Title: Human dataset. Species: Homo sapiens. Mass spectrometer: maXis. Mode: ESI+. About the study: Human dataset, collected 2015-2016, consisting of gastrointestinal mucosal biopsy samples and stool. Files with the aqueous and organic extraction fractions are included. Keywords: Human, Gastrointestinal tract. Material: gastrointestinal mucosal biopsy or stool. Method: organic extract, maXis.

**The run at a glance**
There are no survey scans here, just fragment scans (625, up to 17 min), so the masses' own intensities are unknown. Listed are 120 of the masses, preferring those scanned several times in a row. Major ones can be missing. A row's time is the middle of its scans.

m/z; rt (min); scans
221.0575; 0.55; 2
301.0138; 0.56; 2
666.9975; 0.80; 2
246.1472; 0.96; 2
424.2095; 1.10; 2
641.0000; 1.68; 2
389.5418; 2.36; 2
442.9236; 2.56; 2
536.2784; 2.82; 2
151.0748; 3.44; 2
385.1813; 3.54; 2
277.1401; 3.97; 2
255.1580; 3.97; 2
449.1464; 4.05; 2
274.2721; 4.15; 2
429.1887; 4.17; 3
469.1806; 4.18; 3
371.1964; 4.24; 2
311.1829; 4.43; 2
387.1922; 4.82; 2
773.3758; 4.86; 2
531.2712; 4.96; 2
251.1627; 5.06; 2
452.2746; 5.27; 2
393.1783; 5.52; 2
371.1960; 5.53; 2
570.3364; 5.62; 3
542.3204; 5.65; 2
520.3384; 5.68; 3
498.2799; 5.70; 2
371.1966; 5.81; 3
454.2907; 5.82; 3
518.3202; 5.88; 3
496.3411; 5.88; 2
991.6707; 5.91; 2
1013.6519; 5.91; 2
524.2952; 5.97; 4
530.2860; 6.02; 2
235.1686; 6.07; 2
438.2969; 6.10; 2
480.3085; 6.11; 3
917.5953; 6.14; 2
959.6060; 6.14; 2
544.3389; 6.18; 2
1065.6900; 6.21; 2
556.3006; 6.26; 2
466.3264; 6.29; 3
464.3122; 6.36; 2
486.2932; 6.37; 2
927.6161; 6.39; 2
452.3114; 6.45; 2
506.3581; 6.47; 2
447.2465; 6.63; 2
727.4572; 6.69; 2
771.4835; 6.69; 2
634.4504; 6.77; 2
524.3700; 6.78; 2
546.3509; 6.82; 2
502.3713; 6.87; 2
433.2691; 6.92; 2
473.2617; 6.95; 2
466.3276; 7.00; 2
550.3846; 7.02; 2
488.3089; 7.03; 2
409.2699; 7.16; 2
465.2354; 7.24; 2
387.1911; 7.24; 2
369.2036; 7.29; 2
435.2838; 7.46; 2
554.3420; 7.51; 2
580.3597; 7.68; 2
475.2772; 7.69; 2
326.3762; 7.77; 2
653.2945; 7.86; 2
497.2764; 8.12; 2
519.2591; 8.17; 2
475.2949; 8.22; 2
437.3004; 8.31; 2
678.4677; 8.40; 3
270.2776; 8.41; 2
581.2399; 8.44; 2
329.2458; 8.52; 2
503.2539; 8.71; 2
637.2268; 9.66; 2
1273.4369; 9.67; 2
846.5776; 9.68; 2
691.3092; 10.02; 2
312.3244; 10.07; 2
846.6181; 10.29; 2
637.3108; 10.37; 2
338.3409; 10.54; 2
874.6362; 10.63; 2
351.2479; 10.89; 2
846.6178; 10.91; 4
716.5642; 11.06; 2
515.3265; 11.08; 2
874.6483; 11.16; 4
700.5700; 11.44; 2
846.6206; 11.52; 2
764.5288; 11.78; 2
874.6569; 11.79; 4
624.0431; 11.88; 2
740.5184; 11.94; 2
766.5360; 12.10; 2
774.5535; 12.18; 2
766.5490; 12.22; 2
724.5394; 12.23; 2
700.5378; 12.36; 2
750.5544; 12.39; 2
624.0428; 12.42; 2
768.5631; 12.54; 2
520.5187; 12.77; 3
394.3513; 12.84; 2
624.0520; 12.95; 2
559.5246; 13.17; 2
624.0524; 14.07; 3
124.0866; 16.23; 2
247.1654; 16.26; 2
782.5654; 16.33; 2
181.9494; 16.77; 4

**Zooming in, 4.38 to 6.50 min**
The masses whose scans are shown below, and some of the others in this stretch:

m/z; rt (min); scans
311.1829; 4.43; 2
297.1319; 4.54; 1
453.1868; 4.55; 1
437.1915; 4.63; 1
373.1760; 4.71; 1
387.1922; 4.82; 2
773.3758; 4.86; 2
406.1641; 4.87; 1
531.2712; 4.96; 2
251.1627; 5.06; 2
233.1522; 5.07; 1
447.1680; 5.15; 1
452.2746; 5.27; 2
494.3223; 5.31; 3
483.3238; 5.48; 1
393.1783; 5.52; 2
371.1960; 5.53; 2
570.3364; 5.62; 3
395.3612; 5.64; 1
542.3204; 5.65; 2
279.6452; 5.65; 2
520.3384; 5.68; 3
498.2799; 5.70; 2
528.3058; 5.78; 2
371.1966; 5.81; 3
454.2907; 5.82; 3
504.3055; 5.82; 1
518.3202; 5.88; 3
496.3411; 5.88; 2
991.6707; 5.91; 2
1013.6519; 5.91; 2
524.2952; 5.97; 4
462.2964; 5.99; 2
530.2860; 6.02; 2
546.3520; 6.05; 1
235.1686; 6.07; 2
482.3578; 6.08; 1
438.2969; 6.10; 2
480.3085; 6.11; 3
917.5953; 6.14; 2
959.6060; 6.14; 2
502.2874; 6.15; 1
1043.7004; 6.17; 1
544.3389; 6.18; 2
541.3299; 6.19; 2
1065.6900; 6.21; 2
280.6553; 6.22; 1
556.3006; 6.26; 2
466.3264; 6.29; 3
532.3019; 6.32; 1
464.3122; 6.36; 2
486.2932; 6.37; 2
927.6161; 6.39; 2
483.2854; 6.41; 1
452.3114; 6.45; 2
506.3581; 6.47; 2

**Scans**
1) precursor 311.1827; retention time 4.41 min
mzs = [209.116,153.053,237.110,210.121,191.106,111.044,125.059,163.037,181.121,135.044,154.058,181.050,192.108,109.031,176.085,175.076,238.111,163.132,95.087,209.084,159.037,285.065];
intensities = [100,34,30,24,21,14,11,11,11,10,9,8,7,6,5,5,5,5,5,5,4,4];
C17H27O5+; most likely C17H26O5 as [M+H]+. No structure assigned.
Annotated peaks: 237.110 = C13H17O4+ (loss of C4H10O); 209.116 = C12H17O3+; 191.106 = C12H15O2+; 181.121 = C11H17O2+; 163.132 = C8H19O3+; 163.037 = C9H7O3+; 135.044 = C8H7O2+; 125.059 = C7H9O2+; 111.044 = C6H7O2+

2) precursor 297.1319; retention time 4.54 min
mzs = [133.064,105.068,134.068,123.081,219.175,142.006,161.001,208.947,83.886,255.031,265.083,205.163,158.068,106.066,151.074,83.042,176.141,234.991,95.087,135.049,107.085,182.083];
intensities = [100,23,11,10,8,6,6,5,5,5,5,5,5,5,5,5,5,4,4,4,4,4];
Best ion formula, uncertain: C15H21O6+.
Annotated peaks: 151.074 = C9H11O2+; 133.064 = C9H9O+; 107.085 = C8H11+

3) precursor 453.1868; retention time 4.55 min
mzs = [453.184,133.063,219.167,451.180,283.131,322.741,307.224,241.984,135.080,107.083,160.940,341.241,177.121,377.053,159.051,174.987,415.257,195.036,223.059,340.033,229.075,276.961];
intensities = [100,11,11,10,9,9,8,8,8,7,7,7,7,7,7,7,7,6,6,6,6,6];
Best ion formula, uncertain: C24H30NaO7+. A better scan would help confirm this.

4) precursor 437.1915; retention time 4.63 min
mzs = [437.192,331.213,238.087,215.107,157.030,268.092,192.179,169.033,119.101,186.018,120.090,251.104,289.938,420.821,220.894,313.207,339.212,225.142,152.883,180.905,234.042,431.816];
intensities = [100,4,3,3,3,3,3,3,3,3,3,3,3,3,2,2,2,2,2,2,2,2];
Best ion formula, uncertain: C24H30NaO6+. A better scan would help confirm this.

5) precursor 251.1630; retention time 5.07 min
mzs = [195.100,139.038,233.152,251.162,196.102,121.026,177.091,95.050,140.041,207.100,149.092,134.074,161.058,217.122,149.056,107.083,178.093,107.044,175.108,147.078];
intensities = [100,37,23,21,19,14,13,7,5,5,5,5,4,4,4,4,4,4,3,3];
C15H23O3+; most likely C15H22O3 as [M+H]+. No structure assigned. A better scan would help confirm this.
Annotated peaks: 251.162 = C15H23O3+ precursor; 233.152 = C15H21O2+ (loss of H2O); 217.122 = C14H17O2+; 207.100 = C12H15O3+ (loss of C3H8); 195.100 = C11H15O3+ (loss of C4H8); 177.091 = C11H13O2+ (loss of C4H10O); 139.038 = C7H7O3+

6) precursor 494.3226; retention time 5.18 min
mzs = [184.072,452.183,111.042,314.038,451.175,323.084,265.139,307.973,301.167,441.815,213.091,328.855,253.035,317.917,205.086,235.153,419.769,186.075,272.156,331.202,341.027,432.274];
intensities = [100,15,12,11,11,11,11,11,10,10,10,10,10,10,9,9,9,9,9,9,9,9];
Tentatively the lipid LPC 16:1 (C24H48NO7P, [M+H]+).
Annotated peaks: 331.202 = C17H32O4P+; 213.091 = C14H13O2+

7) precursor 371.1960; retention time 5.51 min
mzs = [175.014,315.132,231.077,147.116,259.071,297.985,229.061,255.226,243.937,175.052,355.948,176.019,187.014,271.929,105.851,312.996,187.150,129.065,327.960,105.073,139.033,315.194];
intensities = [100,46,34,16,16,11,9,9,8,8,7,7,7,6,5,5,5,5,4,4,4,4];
Best ion formula, uncertain: C19H32O5P+. A better scan would help confirm this.
Annotated peaks: 315.132 = C15H24O5P+ (loss of C4H8); 259.071 = C11H16O5P+; 231.077 = C10H16O4P+; 229.061 = C10H14O4P+; 187.014 = C7H8O4P+; 175.014 = C6H8O4P+; 147.116 = C11H15+

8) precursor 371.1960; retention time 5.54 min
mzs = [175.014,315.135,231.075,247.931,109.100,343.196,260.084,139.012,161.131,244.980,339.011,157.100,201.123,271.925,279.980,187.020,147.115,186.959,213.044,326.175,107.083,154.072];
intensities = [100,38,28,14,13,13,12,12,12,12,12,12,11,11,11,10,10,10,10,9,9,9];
Best ion formula, uncertain: C19H32O5P+. A better scan would help confirm this.

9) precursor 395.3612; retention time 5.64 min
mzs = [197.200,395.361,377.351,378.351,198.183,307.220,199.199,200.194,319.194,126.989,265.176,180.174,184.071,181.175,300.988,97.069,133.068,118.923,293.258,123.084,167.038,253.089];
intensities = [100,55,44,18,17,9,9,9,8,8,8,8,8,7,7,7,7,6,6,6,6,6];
Best ion formula, uncertain: C24H47N2O2+.
Annotated peaks: 395.361 = C24H47N2O2+ precursor; 377.351 = C24H45N2O+ (loss of H2O); 293.258 = C18H33N2O+; 198.183 = C12H24NO+; 197.200 = C12H25N2+; 180.174 = C12H22N+

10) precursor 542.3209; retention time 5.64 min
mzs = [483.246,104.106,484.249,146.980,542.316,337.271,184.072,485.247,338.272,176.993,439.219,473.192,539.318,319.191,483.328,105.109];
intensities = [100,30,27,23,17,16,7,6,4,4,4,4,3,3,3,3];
C26H50NNaO7P+; most likely C26H50NO7P as [M+Na]+. No structure assigned. Class: Glycerophospholipids.
Annotated peaks: 542.316 = C26H50NNaO7P+ precursor; 483.246 = C23H41NaO7P+ (loss of C3H9N); 439.219 = C21H37NaO6P+; 146.980 = C2H5NaO4P+; 104.106 = C5H14NO+

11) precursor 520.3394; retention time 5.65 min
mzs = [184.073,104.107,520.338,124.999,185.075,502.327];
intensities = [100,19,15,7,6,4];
Comes out with scan 10, and together they fit one molecule, C26H50NO7P, as [M+Na]+ there and [M+H]+ here. Lipid: LPC 18:2 (C26H50NO7P, [M+H]+).
Annotated peaks: 520.338 = C26H51NO7P+ precursor; 124.999 = C2H6O4P+; 104.107 = C5H14NO+

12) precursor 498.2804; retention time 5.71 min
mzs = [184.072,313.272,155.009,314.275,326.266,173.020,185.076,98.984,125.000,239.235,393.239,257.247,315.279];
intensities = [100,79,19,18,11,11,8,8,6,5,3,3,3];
Tentatively the lipid LPS 16:0 (C22H44NO9P, [M+H]+).
Annotated peaks: 326.266 = C19H36NO3+; 313.272 = C19H37O3+; 239.235 = C16H31O+; 173.020 = C3H10O6P+; 155.009 = C3H8O5P+; 125.000 = C2H6O4P+; 98.984 = H4O4P+

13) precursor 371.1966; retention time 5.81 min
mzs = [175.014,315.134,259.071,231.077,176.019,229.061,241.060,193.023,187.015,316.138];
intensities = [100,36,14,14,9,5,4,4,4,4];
C19H32O5P+; most likely C19H31O5P as [M+H]+. No structure assigned.
Ranked candidates for C19H31O5P [M+H]+: 0.15 CC1(CO)COP(=O)(Oc2ccc(C(C)(C)C)cc2C(C)(C)C)OC1 (in silico); 0.85 other
Annotated peaks: 315.134 = C15H24O5P+ (loss of C4H8); 259.071 = C11H16O5P+; 241.060 = C11H14O4P+; 231.077 = C10H16O4P+; 229.061 = C10H14O4P+; 175.014 = C6H8O4P+

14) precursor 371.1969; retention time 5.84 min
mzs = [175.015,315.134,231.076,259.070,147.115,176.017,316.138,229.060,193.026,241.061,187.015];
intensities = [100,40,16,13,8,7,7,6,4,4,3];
C19H32O5P+; most likely C19H31O5P as [M+H]+. No structure assigned.
Ranked candidates for C19H31O5P [M+H]+: 0.15 CC1(CO)COP(=O)(Oc2ccc(C(C)(C)C)cc2C(C)(C)C)OC1 (in silico); 0.85 other
Annotated peaks: 315.134 = C15H24O5P+ (loss of C4H8); 259.070 = C11H16O5P+; 231.076 = C10H16O4P+; 229.060 = C10H14O4P+; 175.015 = C6H8O4P+; 147.115 = C11H15+

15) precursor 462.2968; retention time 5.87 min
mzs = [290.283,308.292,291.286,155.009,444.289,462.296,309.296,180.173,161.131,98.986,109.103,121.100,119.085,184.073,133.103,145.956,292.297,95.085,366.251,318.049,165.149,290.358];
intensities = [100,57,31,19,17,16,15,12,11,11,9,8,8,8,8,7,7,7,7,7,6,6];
Likely the lipid LPE O-18:3 (C23H44NO6P, [M+H]+).
Annotated peaks: 462.296 = C23H45NO6P+ precursor; 308.292 = C20H38NO+; 292.297 = C20H38N+; 290.283 = C20H36N+; 180.173 = C12H22N+; 161.131 = C12H17+; 155.009 = C3H8O5P+; 121.100 = C9H13+; 119.085 = C9H11+; 95.085 = C7H11+

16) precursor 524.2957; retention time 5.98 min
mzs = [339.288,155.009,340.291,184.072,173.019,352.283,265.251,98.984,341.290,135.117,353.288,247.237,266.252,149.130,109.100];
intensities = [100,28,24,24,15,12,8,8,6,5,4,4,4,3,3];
Tentatively the lipid LPS 18:1 (C24H46NO9P, [M+H]+).
Annotated peaks: 352.283 = C21H38NO3+; 339.288 = C21H39O3+; 265.251 = C18H33O+; 173.019 = C3H10O6P+; 155.009 = C3H8O5P+; 135.117 = C10H15+; 98.984 = H4O4P+

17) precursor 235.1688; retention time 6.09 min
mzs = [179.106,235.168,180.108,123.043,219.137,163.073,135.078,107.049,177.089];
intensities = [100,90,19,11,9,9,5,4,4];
Likely 3,5-Ditert-butyl-4-hydroxybenzaldehyde, CC(C)(C)c1cc(C=O)cc(C(C)(C)C)c1O (C15H22O2, [M+H]+).
Ranked candidates for C15H22O2 [M+H]+: 0.88 3,5-Ditert-butyl-4-hydroxybenzaldehyde, CC(C)(C)c1cc(C=O)cc(C(C)(C)C)c1O; 0.05 3,5-Di-tert-butylsalicylaldehyde, CC(C)(C)c1cc(C=O)c(O)c(C(C)(C)C)c1; 0.07 other
Annotated peaks: 235.168 = C15H23O2+ precursor; 219.137 = C14H19O2+ (loss of CH4); 179.106 = C11H15O2+ from *c1cc(C=O)cc(C(C)(C)C)c1O; 123.043 = C7H7O2+; 107.049 = C7H7O+

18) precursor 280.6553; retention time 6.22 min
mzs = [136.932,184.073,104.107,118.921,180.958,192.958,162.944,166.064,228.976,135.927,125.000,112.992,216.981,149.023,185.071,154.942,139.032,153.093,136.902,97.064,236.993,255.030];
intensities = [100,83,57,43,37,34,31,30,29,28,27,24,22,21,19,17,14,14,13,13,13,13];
Likely inorganic or metal-containing ion.

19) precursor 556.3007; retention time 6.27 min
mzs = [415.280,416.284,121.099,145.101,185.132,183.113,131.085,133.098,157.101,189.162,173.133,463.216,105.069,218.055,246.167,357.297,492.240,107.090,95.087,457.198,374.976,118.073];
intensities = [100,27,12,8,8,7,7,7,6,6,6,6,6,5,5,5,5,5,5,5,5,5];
Best ion formula, uncertain: C28H47NO8P+.

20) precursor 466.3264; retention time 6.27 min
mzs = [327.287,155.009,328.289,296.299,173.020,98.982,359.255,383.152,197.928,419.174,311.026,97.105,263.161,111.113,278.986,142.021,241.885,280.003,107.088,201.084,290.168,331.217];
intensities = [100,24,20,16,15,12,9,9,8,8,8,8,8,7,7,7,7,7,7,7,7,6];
Best ion formula, uncertain: C23H49NO6P+.
Annotated peaks: 327.287 = C20H39O3+; 173.020 = C3H10O6P+; 155.009 = C3H8O5P+

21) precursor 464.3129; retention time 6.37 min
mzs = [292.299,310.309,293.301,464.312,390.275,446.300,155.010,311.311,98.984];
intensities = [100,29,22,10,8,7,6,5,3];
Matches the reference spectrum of LPE O-18:2: C23H46NO6P, ion [M+H]+. Belongs to ether lysophosphatidylethanolamine.
Annotated peaks: 464.312 = C23H47NO6P+ precursor; 446.300 = C23H45NO5P+ (loss of H2O); 390.275 = C20H41NO4P+ (loss of C3H6O2); 310.309 = C20H40NO+; 292.299 = C20H38N+; 155.010 = C3H8O5P+

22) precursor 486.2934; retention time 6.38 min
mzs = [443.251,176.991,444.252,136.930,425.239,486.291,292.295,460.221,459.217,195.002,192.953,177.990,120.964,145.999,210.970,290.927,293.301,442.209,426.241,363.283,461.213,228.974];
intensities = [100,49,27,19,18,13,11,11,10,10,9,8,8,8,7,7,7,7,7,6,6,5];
Comes out with scan 21, and the two masses fit one molecule, C23H46NO6P, as [M+H]+ there and [M+Na]+ here. Likely the lipid LPE O-18:2 (C23H46NO6P, [M+Na]+).
Annotated peaks: 486.291 = C23H46NNaO6P+ precursor; 443.251 = C21H41NaO6P+ (loss of C2H5N); 425.239 = C21H39NaO5P+ (loss of C2H7NO); 363.283 = C21H40NaO3+; 292.295 = C18H39NNa+; 195.002 = C3H9NaO6P+; 177.990 = C4H5NO5P+; 176.991 = C3H7NaO5P+; 145.999 = C4H5NO3P+

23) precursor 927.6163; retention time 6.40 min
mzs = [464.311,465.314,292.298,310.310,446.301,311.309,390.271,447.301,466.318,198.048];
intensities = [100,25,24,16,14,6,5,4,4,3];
Comes out with scan 21, and the two masses fit one molecule, C23H46NO6P, as [M+H]+ there and [2M+H]+ here. The ion is then C46H93N2O12P2+.
Annotated peaks: 310.310 = C20H40NO+; 292.298 = C20H38N+

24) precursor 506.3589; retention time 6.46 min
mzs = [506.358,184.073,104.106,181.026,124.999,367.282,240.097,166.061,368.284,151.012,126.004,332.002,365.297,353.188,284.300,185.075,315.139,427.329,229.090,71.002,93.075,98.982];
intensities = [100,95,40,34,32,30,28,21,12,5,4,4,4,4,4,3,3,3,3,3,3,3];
Tentatively the lipid LPC O-18:2 (C26H52NO6P, [M+H]+).
Annotated peaks: 506.358 = C26H53NO6P+ precursor; 240.097 = C8H19NO5P+; 166.061 = C5H13NO3P+; 124.999 = C2H6O4P+; 104.106 = C5H14NO+

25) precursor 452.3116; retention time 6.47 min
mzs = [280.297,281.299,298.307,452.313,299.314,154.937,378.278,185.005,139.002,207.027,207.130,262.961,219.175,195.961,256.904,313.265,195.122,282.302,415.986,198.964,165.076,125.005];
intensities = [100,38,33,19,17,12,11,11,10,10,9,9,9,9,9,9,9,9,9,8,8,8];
Best ion formula, uncertain: C22H47NO6P+.
Annotated peaks: 452.313 = C22H47NO6P+ precursor; 298.307 = C19H40NO+; 280.297 = C19H38N+

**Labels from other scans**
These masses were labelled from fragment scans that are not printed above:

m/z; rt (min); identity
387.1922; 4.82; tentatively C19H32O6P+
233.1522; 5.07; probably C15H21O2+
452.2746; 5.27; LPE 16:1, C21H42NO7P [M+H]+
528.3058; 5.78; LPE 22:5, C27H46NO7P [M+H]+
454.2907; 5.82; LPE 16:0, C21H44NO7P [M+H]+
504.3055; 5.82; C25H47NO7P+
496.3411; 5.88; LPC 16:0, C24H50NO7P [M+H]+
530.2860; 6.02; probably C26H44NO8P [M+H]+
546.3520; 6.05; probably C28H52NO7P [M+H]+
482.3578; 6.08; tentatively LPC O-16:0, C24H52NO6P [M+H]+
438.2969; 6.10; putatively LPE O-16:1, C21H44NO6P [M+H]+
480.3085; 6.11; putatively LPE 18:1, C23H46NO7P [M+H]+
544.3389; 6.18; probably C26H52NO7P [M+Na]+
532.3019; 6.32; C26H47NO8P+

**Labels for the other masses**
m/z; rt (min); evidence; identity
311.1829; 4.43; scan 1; probably C17H26O5 [M+H]+
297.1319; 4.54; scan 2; tentatively C15H21O6+
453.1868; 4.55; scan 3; tentatively C24H30NaO7+
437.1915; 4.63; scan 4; tentatively C24H30NaO6+
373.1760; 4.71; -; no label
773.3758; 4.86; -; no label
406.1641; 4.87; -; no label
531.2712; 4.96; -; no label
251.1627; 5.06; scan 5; probably C15H22O3 [M+H]+
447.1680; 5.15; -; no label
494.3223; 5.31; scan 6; tentatively LPC 16:1, C24H48NO7P [M+H]+
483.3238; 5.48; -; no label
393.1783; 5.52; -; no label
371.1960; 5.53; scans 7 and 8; tentatively C19H32O5P+
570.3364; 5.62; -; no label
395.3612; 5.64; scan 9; tentatively C24H47N2O2+
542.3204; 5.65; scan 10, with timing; probably [M+Na]+ of the molecule that gives 520.3384 (LPC 18:2)
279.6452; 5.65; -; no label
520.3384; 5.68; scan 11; LPC 18:2, C26H50NO7P [M+H]+
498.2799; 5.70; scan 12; tentatively LPS 16:0, C22H44NO9P [M+H]+
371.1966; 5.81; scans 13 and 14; probably C19H31O5P [M+H]+
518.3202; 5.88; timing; probably [M+Na]+ of the molecule that gives 496.3411 (LPC 16:0)
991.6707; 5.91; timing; probably [2M+H]+ of the molecule that gives 496.3411 (LPC 16:0)
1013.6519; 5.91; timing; probably [2M+Na]+ of the molecule that gives 496.3411 (LPC 16:0)
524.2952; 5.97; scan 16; tentatively LPS 18:1, C24H46NO9P [M+H]+
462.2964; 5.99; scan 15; likely LPE O-18:3, C23H44NO6P [M+H]+
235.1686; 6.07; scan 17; likely 3,5-Ditert-butyl-4-hydroxybenzaldehyde, C15H22O2 [M+H]+, usually a lab contaminant
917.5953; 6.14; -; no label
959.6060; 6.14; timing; probably [2M+H]+ of the molecule that gives 480.3085 (putatively LPE 18:1)
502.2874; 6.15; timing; probably [M+Na]+ of the molecule that gives 480.3085 (putatively LPE 18:1)
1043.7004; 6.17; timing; probably [2M+H]+ of the molecule that gives 544.3389 (C26H52NO7P)
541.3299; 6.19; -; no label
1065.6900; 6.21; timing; probably [2M+Na]+ of the molecule that gives 544.3389 (C26H52NO7P)
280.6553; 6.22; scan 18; probably an inorganic or metal-containing ion
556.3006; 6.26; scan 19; tentatively C28H47NO8P+
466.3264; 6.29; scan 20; tentatively C23H49NO6P+
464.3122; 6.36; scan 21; putatively LPE O-18:2, C23H46NO6P [M+H]+
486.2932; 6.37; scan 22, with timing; probably [M+Na]+ of the molecule that gives 464.3122 (putatively LPE O-18:2)
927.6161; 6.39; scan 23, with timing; probably [2M+H]+ of the molecule that gives 464.3122 (putatively LPE O-18:2)
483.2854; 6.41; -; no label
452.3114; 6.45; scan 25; tentatively C22H47NO6P+
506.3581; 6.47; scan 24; tentatively LPC O-18:2, C26H52NO6P [M+H]+

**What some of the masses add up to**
- At 5.68 min, 2 masses probably come from one molecule, LPC 18:2 (C26H50NO7P): 520.3384 [M+H]+ and 542.3204 [M+Na]+.
- At 5.88 min, 4 masses probably come from one molecule, LPC 16:0 (C24H50NO7P): 496.3411 [M+H]+, 518.3202 [M+Na]+, 991.6707 [2M+H]+ and 1013.6519 [2M+Na]+.
- At 6.11 min, 3 masses probably come from one molecule, putatively LPE 18:1 (C23H46NO7P): 480.3085 [M+H]+, 502.2874 [M+Na]+ and 959.6060 [2M+H]+.
- At 6.18 min, 3 masses probably come from one molecule, C26H52NO7P: 544.3389 [M+Na]+, 1043.7004 [2M+H]+ and 1065.6900 [2M+Na]+.
- At 6.36 min, 3 masses probably come from one molecule, putatively LPE O-18:2 (C23H46NO6P): 464.3122 [M+H]+, 486.2932 [M+Na]+ and 927.6161 [2M+H]+.